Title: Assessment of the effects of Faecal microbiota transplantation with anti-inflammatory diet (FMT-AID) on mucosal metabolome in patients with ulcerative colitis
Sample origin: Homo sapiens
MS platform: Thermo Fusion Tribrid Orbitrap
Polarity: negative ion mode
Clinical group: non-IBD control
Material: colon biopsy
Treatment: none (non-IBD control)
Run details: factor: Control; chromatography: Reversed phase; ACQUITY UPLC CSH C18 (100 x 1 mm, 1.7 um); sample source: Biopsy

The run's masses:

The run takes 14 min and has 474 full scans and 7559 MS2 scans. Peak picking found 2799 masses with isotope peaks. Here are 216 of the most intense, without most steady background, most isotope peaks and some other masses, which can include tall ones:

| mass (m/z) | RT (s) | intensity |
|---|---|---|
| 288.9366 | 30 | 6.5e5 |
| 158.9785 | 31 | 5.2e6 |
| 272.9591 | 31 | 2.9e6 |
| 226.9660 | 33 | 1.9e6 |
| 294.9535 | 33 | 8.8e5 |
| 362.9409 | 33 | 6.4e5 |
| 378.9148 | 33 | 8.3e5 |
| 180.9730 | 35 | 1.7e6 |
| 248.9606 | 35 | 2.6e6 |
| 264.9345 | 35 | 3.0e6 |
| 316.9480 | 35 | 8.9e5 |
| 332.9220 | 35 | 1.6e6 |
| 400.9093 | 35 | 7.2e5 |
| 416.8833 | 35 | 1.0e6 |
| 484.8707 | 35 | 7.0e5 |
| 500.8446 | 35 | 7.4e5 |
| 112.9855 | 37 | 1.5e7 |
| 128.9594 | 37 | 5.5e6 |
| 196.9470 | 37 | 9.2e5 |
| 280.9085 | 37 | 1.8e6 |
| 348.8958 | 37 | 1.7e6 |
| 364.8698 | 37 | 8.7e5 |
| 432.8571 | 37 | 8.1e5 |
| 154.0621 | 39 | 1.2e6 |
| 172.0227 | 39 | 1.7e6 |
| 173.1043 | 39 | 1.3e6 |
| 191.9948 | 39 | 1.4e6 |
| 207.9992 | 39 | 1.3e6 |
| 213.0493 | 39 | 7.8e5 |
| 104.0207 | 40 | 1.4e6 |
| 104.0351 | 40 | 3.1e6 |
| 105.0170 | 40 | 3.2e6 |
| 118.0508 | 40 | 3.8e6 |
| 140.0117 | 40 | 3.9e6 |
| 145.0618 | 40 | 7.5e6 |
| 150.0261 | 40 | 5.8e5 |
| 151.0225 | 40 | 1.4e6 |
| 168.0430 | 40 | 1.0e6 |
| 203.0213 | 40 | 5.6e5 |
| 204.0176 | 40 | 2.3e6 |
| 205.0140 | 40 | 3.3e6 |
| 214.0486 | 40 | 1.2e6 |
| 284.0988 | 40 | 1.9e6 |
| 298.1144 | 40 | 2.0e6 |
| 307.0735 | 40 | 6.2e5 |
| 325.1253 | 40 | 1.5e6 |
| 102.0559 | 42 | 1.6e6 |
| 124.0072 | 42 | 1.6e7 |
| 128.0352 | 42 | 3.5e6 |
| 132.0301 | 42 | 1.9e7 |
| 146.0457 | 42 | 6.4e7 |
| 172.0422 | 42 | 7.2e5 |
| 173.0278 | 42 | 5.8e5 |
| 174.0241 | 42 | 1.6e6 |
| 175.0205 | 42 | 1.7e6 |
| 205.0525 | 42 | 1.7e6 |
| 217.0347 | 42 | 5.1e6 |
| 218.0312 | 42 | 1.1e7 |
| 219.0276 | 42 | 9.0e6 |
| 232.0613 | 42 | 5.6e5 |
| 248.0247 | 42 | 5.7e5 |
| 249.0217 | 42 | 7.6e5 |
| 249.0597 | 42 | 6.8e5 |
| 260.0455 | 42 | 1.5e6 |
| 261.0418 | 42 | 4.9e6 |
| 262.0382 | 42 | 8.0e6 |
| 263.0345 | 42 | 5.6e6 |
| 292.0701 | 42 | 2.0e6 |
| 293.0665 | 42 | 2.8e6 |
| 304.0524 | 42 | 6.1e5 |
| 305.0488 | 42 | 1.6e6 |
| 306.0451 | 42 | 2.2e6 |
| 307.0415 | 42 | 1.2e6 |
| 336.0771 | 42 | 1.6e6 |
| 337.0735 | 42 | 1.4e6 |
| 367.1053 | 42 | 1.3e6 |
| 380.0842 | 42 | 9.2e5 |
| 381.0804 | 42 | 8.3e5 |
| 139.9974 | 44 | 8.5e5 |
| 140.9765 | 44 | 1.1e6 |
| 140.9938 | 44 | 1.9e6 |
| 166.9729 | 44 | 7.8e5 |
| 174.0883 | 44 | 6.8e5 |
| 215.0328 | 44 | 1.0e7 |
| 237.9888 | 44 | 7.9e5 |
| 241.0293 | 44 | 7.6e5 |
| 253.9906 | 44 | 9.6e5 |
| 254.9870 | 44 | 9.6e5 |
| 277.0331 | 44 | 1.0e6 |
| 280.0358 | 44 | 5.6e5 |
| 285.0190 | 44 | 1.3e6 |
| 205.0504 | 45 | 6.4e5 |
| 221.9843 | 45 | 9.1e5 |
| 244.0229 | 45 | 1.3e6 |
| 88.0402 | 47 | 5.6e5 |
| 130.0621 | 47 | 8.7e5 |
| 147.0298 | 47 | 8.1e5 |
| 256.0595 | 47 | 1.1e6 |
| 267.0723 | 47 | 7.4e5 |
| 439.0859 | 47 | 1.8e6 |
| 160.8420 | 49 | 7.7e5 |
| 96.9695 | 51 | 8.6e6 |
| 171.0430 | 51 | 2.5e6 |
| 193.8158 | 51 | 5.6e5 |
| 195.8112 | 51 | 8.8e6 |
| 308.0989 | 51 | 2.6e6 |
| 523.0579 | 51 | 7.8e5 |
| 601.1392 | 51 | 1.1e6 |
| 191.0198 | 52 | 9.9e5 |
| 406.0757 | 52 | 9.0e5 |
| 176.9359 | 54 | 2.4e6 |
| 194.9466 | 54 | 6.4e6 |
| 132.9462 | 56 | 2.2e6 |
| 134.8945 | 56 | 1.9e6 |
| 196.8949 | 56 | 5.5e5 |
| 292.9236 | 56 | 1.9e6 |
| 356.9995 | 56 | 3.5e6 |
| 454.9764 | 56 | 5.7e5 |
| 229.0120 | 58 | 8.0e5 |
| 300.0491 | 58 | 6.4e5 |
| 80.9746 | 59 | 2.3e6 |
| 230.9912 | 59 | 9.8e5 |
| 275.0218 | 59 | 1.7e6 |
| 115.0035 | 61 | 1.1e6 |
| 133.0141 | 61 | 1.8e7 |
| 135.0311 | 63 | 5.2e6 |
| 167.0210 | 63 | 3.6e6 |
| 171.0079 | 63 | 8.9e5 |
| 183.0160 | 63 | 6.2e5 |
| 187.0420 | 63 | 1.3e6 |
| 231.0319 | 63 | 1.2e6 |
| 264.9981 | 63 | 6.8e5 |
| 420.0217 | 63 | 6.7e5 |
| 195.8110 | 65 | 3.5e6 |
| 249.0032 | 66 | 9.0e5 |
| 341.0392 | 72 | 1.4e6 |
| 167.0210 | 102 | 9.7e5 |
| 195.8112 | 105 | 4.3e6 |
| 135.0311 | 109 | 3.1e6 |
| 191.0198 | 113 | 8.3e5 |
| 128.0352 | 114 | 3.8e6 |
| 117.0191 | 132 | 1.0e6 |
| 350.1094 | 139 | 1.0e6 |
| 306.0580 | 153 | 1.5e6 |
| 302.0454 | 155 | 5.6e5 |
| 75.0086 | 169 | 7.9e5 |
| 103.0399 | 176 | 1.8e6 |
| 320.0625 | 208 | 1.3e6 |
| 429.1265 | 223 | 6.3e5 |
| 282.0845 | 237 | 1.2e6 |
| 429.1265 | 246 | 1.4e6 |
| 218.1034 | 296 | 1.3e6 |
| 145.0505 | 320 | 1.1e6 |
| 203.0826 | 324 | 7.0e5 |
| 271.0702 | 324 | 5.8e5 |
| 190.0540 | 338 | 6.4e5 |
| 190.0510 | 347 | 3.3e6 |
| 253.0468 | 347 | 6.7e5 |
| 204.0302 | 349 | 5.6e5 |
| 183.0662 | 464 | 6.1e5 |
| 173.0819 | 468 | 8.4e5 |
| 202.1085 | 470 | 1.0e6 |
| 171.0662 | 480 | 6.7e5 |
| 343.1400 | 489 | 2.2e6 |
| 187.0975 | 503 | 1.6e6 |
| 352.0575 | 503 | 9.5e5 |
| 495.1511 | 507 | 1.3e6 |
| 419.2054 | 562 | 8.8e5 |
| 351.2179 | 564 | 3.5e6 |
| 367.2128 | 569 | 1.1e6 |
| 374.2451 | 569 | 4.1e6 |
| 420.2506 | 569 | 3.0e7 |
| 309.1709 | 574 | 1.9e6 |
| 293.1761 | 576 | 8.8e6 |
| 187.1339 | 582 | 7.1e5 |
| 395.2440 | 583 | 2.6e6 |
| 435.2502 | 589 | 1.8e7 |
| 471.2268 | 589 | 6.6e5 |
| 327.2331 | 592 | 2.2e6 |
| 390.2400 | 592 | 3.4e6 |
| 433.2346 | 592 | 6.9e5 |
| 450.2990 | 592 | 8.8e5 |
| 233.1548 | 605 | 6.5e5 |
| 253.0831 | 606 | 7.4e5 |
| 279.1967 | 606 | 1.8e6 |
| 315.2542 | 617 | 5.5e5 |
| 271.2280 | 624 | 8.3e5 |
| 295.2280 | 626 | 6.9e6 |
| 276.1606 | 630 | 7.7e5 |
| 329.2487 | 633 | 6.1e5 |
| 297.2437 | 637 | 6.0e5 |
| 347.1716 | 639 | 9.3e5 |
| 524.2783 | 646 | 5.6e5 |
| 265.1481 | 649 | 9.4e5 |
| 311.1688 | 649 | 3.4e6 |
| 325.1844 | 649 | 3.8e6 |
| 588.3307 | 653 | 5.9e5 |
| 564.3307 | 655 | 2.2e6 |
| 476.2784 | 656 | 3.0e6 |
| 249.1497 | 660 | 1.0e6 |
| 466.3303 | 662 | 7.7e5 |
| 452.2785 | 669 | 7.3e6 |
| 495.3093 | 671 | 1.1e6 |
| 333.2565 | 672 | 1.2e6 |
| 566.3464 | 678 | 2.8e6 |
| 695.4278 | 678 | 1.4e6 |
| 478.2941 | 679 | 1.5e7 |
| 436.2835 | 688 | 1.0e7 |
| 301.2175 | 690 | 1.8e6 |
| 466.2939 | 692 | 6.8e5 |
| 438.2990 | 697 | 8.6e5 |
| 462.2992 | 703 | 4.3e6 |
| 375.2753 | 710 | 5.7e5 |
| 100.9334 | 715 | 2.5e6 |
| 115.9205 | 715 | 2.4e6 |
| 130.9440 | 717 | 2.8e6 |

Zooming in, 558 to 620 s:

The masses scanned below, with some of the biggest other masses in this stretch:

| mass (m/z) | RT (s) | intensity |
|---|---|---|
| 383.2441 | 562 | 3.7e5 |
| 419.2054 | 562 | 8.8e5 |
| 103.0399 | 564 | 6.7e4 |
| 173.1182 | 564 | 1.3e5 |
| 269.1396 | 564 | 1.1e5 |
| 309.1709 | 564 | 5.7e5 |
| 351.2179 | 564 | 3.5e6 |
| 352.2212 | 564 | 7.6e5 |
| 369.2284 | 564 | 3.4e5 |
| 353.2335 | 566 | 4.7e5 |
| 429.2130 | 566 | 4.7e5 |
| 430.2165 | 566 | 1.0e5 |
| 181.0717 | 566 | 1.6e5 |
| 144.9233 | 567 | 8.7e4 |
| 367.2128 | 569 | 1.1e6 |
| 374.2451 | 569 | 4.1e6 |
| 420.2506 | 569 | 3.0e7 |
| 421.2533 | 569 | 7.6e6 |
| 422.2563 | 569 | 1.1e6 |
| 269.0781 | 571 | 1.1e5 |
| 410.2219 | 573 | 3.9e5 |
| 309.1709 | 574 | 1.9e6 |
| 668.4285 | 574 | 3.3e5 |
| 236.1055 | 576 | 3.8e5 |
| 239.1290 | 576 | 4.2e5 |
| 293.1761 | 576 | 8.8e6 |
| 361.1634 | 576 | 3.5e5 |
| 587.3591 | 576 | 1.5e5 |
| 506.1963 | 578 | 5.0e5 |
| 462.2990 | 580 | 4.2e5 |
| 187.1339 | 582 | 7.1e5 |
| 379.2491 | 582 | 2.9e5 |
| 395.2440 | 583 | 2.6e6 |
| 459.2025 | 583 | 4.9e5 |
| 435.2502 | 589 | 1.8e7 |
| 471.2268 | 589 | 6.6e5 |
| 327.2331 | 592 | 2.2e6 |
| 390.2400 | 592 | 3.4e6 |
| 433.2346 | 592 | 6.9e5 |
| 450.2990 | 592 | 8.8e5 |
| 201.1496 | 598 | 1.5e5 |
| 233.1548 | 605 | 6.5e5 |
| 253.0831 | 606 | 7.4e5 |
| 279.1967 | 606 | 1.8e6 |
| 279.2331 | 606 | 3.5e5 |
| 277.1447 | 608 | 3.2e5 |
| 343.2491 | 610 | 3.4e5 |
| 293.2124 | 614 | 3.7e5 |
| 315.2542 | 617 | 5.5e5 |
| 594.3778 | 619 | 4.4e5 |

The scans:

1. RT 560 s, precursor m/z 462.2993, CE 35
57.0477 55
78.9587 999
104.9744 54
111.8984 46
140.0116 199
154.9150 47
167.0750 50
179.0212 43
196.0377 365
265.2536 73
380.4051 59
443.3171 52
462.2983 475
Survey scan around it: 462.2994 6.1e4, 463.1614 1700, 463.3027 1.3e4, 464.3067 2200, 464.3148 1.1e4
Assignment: Composition C23H45NO6P-; not identified further. Confidence 1.00.
Peaks: 78.9587 O3P- | 104.9744 C2H2O3P- | 140.0116 C2H7NO4P- | 196.0377 C5H11NO5P- | 265.2536 C18H33O- (loss of C5H12NO5P) | 462.2983 precursor

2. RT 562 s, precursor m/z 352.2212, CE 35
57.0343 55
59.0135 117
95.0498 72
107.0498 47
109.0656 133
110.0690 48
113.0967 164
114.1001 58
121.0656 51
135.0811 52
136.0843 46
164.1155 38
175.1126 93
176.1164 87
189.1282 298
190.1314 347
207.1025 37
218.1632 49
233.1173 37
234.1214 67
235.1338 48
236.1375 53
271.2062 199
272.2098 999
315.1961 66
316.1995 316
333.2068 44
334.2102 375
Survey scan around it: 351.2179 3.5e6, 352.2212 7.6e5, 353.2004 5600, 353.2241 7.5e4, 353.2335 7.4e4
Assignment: Composition C20H31O5-; not identified further. What was isolated is the M+1 isotope of that ion.

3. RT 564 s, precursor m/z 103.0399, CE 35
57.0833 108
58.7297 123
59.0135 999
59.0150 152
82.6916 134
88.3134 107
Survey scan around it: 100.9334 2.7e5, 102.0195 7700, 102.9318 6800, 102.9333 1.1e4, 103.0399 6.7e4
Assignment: Composition C4H7O3-; not identified further. Confidence 1.00.
Peaks: 59.0135 C2H3O2- (loss of C2H4O)

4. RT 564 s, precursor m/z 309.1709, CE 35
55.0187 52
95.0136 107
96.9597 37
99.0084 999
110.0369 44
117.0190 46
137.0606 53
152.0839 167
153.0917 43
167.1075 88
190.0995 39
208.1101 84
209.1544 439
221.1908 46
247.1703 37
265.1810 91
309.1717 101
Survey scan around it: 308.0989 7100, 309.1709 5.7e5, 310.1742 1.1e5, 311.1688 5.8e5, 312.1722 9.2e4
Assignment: Composition C17H25O5-; not identified further. Confidence 1.00.
Peaks: 55.0187 C3H3O- | 95.0136 C5H3O2- | 99.0084 C4H3O3- | 117.0190 C4H5O4- (loss of C13H20O) | 137.0606 C8H9O2- (loss of C9H16O3) | 152.0839 C9H12O2-• | 153.0917 C9H13O2- (loss of C8H12O3) | 167.1075 C10H15O2- (loss of C7H10O3) | 209.1544 C13H21O2- (loss of C4H4O3) | 221.1908 C15H25O- (loss of C2O4) | 265.1810 C16H25O3- (loss of CO2) | 309.1717 precursor

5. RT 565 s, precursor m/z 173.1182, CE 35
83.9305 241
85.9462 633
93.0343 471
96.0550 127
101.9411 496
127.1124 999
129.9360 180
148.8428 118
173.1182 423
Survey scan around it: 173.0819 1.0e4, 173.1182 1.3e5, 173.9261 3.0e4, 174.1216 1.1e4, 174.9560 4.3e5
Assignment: Composition C9H17O3-; not identified further.

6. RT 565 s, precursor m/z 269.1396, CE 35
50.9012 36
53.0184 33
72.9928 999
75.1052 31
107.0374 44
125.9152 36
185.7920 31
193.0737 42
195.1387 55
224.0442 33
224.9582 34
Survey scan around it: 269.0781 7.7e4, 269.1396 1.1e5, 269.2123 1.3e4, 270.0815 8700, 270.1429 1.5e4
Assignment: Composition C14H21O5-; not identified further. Confidence 0.95.
Peaks: 72.9928 C2HO3- (loss of C12H20O2) | 195.1387 C12H19O2- (loss of C2H2O3)

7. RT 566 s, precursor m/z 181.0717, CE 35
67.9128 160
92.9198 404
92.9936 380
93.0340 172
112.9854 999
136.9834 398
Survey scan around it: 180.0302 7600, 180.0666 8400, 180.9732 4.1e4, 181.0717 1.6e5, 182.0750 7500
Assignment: Best ion formula, uncertain: C6H13O6-. Much of the strong signal is not assigned to this ion.

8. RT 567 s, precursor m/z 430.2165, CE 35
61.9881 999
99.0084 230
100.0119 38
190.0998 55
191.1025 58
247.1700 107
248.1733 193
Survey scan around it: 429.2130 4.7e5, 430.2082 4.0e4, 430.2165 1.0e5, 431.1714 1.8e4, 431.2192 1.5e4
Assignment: Best ion formula, uncertain: C21H33O9-. What was isolated is the M+1 isotope of that ion.

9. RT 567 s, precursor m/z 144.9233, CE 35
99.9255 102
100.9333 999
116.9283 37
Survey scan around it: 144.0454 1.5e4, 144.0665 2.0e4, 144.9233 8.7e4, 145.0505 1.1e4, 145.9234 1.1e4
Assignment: Likely inorganic or metal-containing ion. Confidence 0.80.

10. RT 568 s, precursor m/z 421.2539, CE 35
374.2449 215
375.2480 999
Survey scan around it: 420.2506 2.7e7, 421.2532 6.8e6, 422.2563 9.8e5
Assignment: Composition C22H34N3O5-; not identified further. What was isolated is the M+1 isotope of that ion.

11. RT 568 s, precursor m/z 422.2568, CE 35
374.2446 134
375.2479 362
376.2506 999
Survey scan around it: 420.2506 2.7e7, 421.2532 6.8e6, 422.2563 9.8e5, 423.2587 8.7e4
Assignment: Best ion formula, uncertain: C22H34N3O5-. What was isolated is the M+2 isotope of that ion.

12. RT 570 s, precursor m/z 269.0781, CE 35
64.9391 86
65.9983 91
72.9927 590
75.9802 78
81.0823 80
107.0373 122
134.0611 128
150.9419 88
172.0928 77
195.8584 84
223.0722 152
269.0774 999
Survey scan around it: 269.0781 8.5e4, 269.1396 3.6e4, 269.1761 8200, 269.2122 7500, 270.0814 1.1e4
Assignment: Composition C11H13N2O6-; not identified further. Confidence 0.98.
Peaks: 65.9983 C3NO- | 72.9927 C2HO3- (loss of C9H12N2O3) | 107.0373 C6H5NO-• | 134.0611 C8H8NO- (loss of C3H5NO5) | 223.0722 C10H11N2O4- (loss of CH2O2) | 269.0774 precursor

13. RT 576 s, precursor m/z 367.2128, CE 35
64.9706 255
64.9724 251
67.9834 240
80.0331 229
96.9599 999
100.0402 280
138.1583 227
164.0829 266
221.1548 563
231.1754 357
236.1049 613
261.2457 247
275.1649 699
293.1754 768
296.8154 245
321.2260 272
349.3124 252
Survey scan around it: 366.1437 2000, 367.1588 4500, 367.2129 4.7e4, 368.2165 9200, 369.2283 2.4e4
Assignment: Best ion formula, uncertain: C20H31O6-. This scan alone may not settle the call.

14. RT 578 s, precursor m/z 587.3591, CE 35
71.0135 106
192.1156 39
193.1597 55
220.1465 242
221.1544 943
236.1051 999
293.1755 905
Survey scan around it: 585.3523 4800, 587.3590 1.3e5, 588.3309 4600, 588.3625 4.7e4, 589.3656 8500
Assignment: Best ion formula, uncertain: C34H51O8-. Confidence 0.64.
Peaks: 71.0135 C3H3O2- | 193.1597 C13H21O- | 220.1465 C14H20O2-• | 221.1544 C14H21O2- | 236.1051 C13H16O4-• | 293.1755 C17H25O4-

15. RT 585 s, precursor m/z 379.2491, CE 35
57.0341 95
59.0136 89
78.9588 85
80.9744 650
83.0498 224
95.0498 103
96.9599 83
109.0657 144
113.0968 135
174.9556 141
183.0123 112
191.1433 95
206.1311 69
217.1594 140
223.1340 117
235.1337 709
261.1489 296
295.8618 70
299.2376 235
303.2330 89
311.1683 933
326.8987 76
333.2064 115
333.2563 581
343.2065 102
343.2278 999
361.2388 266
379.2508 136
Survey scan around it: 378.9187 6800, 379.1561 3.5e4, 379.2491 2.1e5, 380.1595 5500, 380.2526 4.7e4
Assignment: C22H35O5-; most likely C22H36O5 as [M-H]-. No structure assigned. Confidence 0.95. Class: Fatty Acyls.
Ranked candidates for C22H36O5 [M-H]-: 1a,1b-dihomo-PGE2 (LMFA03010155), CCCCCC(O)C=CC1C(O)CC(=O)C1CC=CCCCCCC(=O)O 0.07 | Dihomo-PGI2, CCCCCC(O)C=CC1C(O)CC2OC(=CCCCCCC(=O)O)CC21 0.05 | something else 0.88
Peaks: 57.0341 C3H5O- | 59.0136 C2H3O2- | 83.0498 C5H7O- | 95.0498 C6H7O- | 109.0657 C7H9O- | 113.0968 C7H13O- | 191.1433 C13H19O- (loss of C9H16O4) | 217.1594 C15H21O- (loss of C7H14O4) | 223.1340 C13H19O3- (loss of C9H16O2) | 235.1337 C14H19O3- (loss of C8H16O2) | 261.1489 C16H21O3- (loss of C6H14O2) | 299.2376 C21H31O- (loss of CH4O4) | 303.2330 C20H31O2- (loss of C2H4O3) | 333.2064 C20H29O4- (loss of C2H6O) | 343.2278 C22H31O3- (loss of 2 H2O) | 379.2508 precursor

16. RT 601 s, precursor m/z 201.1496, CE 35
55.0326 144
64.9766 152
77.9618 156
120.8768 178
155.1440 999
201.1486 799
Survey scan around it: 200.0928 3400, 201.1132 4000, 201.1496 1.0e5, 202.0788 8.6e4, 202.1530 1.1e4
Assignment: Composition C11H21O3-; not identified further. Confidence 0.98.
Peaks: 155.1440 C10H19O- (loss of CH2O2) | 201.1486 precursor

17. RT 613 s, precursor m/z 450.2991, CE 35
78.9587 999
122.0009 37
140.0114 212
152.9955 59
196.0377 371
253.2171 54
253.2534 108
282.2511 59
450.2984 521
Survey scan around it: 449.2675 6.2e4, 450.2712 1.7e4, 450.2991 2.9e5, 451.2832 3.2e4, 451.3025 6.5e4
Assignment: [M-H]- of LPE O-17:1, C22H46NO6P. Confidence 0.92.
Peaks: 78.9587 O3P- | 140.0114 C2H7NO4P- | 152.9955 C3H6O5P- | 196.0377 C5H11NO5P- | 253.2171 C16H29O2- (loss of C6H16NO4P) | 253.2534 C17H33O- (loss of C5H12NO5P) | 450.2984 precursor

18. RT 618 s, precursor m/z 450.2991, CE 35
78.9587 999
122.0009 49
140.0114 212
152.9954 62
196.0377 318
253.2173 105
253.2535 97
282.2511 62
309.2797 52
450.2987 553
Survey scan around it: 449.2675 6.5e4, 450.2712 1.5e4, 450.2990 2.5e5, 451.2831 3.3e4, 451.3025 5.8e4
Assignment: [M-H]- of LPE O-17:1, C22H46NO6P. Confidence 0.91.
Peaks: 78.9587 O3P- | 122.0009 C2H5NO3P- | 140.0114 C2H7NO4P- | 152.9954 C3H6O5P- | 196.0377 C5H11NO5P- | 253.2173 C16H29O2- (loss of C6H16NO4P) | 253.2535 C17H33O- (loss of C5H12NO5P) | 309.2797 C20H37O2- (loss of C2H8NO4P) | 450.2987 precursor

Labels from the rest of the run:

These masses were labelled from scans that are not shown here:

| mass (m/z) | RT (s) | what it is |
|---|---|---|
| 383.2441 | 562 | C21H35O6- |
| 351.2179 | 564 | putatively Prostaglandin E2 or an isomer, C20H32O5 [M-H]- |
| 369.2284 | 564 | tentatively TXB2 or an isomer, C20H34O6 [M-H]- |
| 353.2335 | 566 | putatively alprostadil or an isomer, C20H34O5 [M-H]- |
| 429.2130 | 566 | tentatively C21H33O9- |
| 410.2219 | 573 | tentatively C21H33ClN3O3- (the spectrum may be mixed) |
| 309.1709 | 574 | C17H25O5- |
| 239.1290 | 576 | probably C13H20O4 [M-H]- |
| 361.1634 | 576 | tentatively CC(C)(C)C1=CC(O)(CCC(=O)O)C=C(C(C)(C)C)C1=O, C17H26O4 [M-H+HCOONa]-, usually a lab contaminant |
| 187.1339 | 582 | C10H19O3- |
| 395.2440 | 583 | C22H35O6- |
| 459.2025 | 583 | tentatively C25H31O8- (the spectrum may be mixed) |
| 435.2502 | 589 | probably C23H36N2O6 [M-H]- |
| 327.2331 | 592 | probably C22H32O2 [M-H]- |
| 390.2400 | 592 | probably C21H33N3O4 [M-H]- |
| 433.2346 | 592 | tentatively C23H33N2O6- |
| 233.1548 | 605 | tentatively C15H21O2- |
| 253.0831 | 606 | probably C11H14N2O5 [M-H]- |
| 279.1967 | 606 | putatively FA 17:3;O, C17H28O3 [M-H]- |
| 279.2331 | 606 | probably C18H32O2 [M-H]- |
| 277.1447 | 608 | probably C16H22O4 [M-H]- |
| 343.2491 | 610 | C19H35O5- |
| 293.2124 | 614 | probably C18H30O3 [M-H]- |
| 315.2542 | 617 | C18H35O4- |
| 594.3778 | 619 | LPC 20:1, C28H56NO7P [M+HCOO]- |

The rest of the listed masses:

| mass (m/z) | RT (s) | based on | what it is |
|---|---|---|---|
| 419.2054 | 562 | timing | probably [M-H+HCOONa]- of the molecule that gives 351.2179 (putatively Prostaglandin E2 or an isomer) |
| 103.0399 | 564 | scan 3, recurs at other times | C4H7O3- (perhaps background, or a peak's tail) |
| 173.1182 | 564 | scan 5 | probably C9H17O3- |
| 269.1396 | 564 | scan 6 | C14H21O5- |
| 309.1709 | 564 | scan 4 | C17H25O5- |
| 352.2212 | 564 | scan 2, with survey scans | probably an isotope peak of 351.2179 |
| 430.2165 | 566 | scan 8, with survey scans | probably an isotope peak of 429.2130 |
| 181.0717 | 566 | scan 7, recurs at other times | tentatively C6H13O6- (the spectrum may be mixed) (perhaps background, or a peak's tail) |
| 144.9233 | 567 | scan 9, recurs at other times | probably an inorganic or metal-containing ion (perhaps background, or a peak's tail) |
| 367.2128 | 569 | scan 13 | tentatively C20H31O6- |
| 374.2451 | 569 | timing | probably [M-H]- of the molecule that gives 410.2219 (tentatively C21H33N3O3) |
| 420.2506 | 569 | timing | probably [M+HCOO]- of the molecule that gives 410.2219 (tentatively C21H33N3O3) |
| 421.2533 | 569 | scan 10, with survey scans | probably an isotope peak of 420.2506 |
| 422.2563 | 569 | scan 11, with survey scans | probably an isotope peak of 420.2506 |
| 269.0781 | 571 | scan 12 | C11H13N2O6- |
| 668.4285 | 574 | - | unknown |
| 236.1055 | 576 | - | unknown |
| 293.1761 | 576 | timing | probably [M-H]- of the molecule that gives 361.1634 (tentatively CC(C)(C)C1=CC(O)(CCC(=O)O)C=C(C(C)(C)C)C1=O), usually a lab contaminant |
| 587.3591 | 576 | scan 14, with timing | probably [2M-H]- of the molecule that gives 361.1634 (tentatively CC(C)(C)C1=CC(O)(CCC(=O)O)C=C(C(C)(C)C)C1=O), usually a lab contaminant |
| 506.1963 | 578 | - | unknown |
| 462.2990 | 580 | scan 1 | C23H45NO6P- |
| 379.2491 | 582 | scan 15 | probably C22H36O5 [M-H]- |
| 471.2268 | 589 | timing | probably [M+Cl]- of the molecule that gives 435.2502 (C23H36N2O6) |
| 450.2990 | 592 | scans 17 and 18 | LPE O-17:1, C22H46NO6P [M-H]- |
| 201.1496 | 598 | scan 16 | C11H21O3- |

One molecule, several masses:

- At 564 s, 2 masses probably come from one molecule, putatively Prostaglandin E2 or an isomer (C20H32O5): 351.2179 [M-H]- and 419.2054 [M-H+HCOONa]-.
- At 573 s, 3 masses probably come from one molecule, C21H33N3O3: 410.2219 [M+Cl]-, 374.2451 [M-H]- and 420.2506 [M+HCOO]-.
- At 576 s, 3 masses probably come from one molecule, tentatively CC(C)(C)C1=CC(O)(CCC(=O)O)C=C(C(C)(C)C)C1=O (C17H26O4), usually a lab contaminant: 361.1634 [M-H+HCOONa]-, 293.1761 [M-H]- and 587.3591 [2M-H]-.
- At 589 s, 2 masses probably come from one molecule, C23H36N2O6: 435.2502 [M-H]- and 471.2268 [M+Cl]-.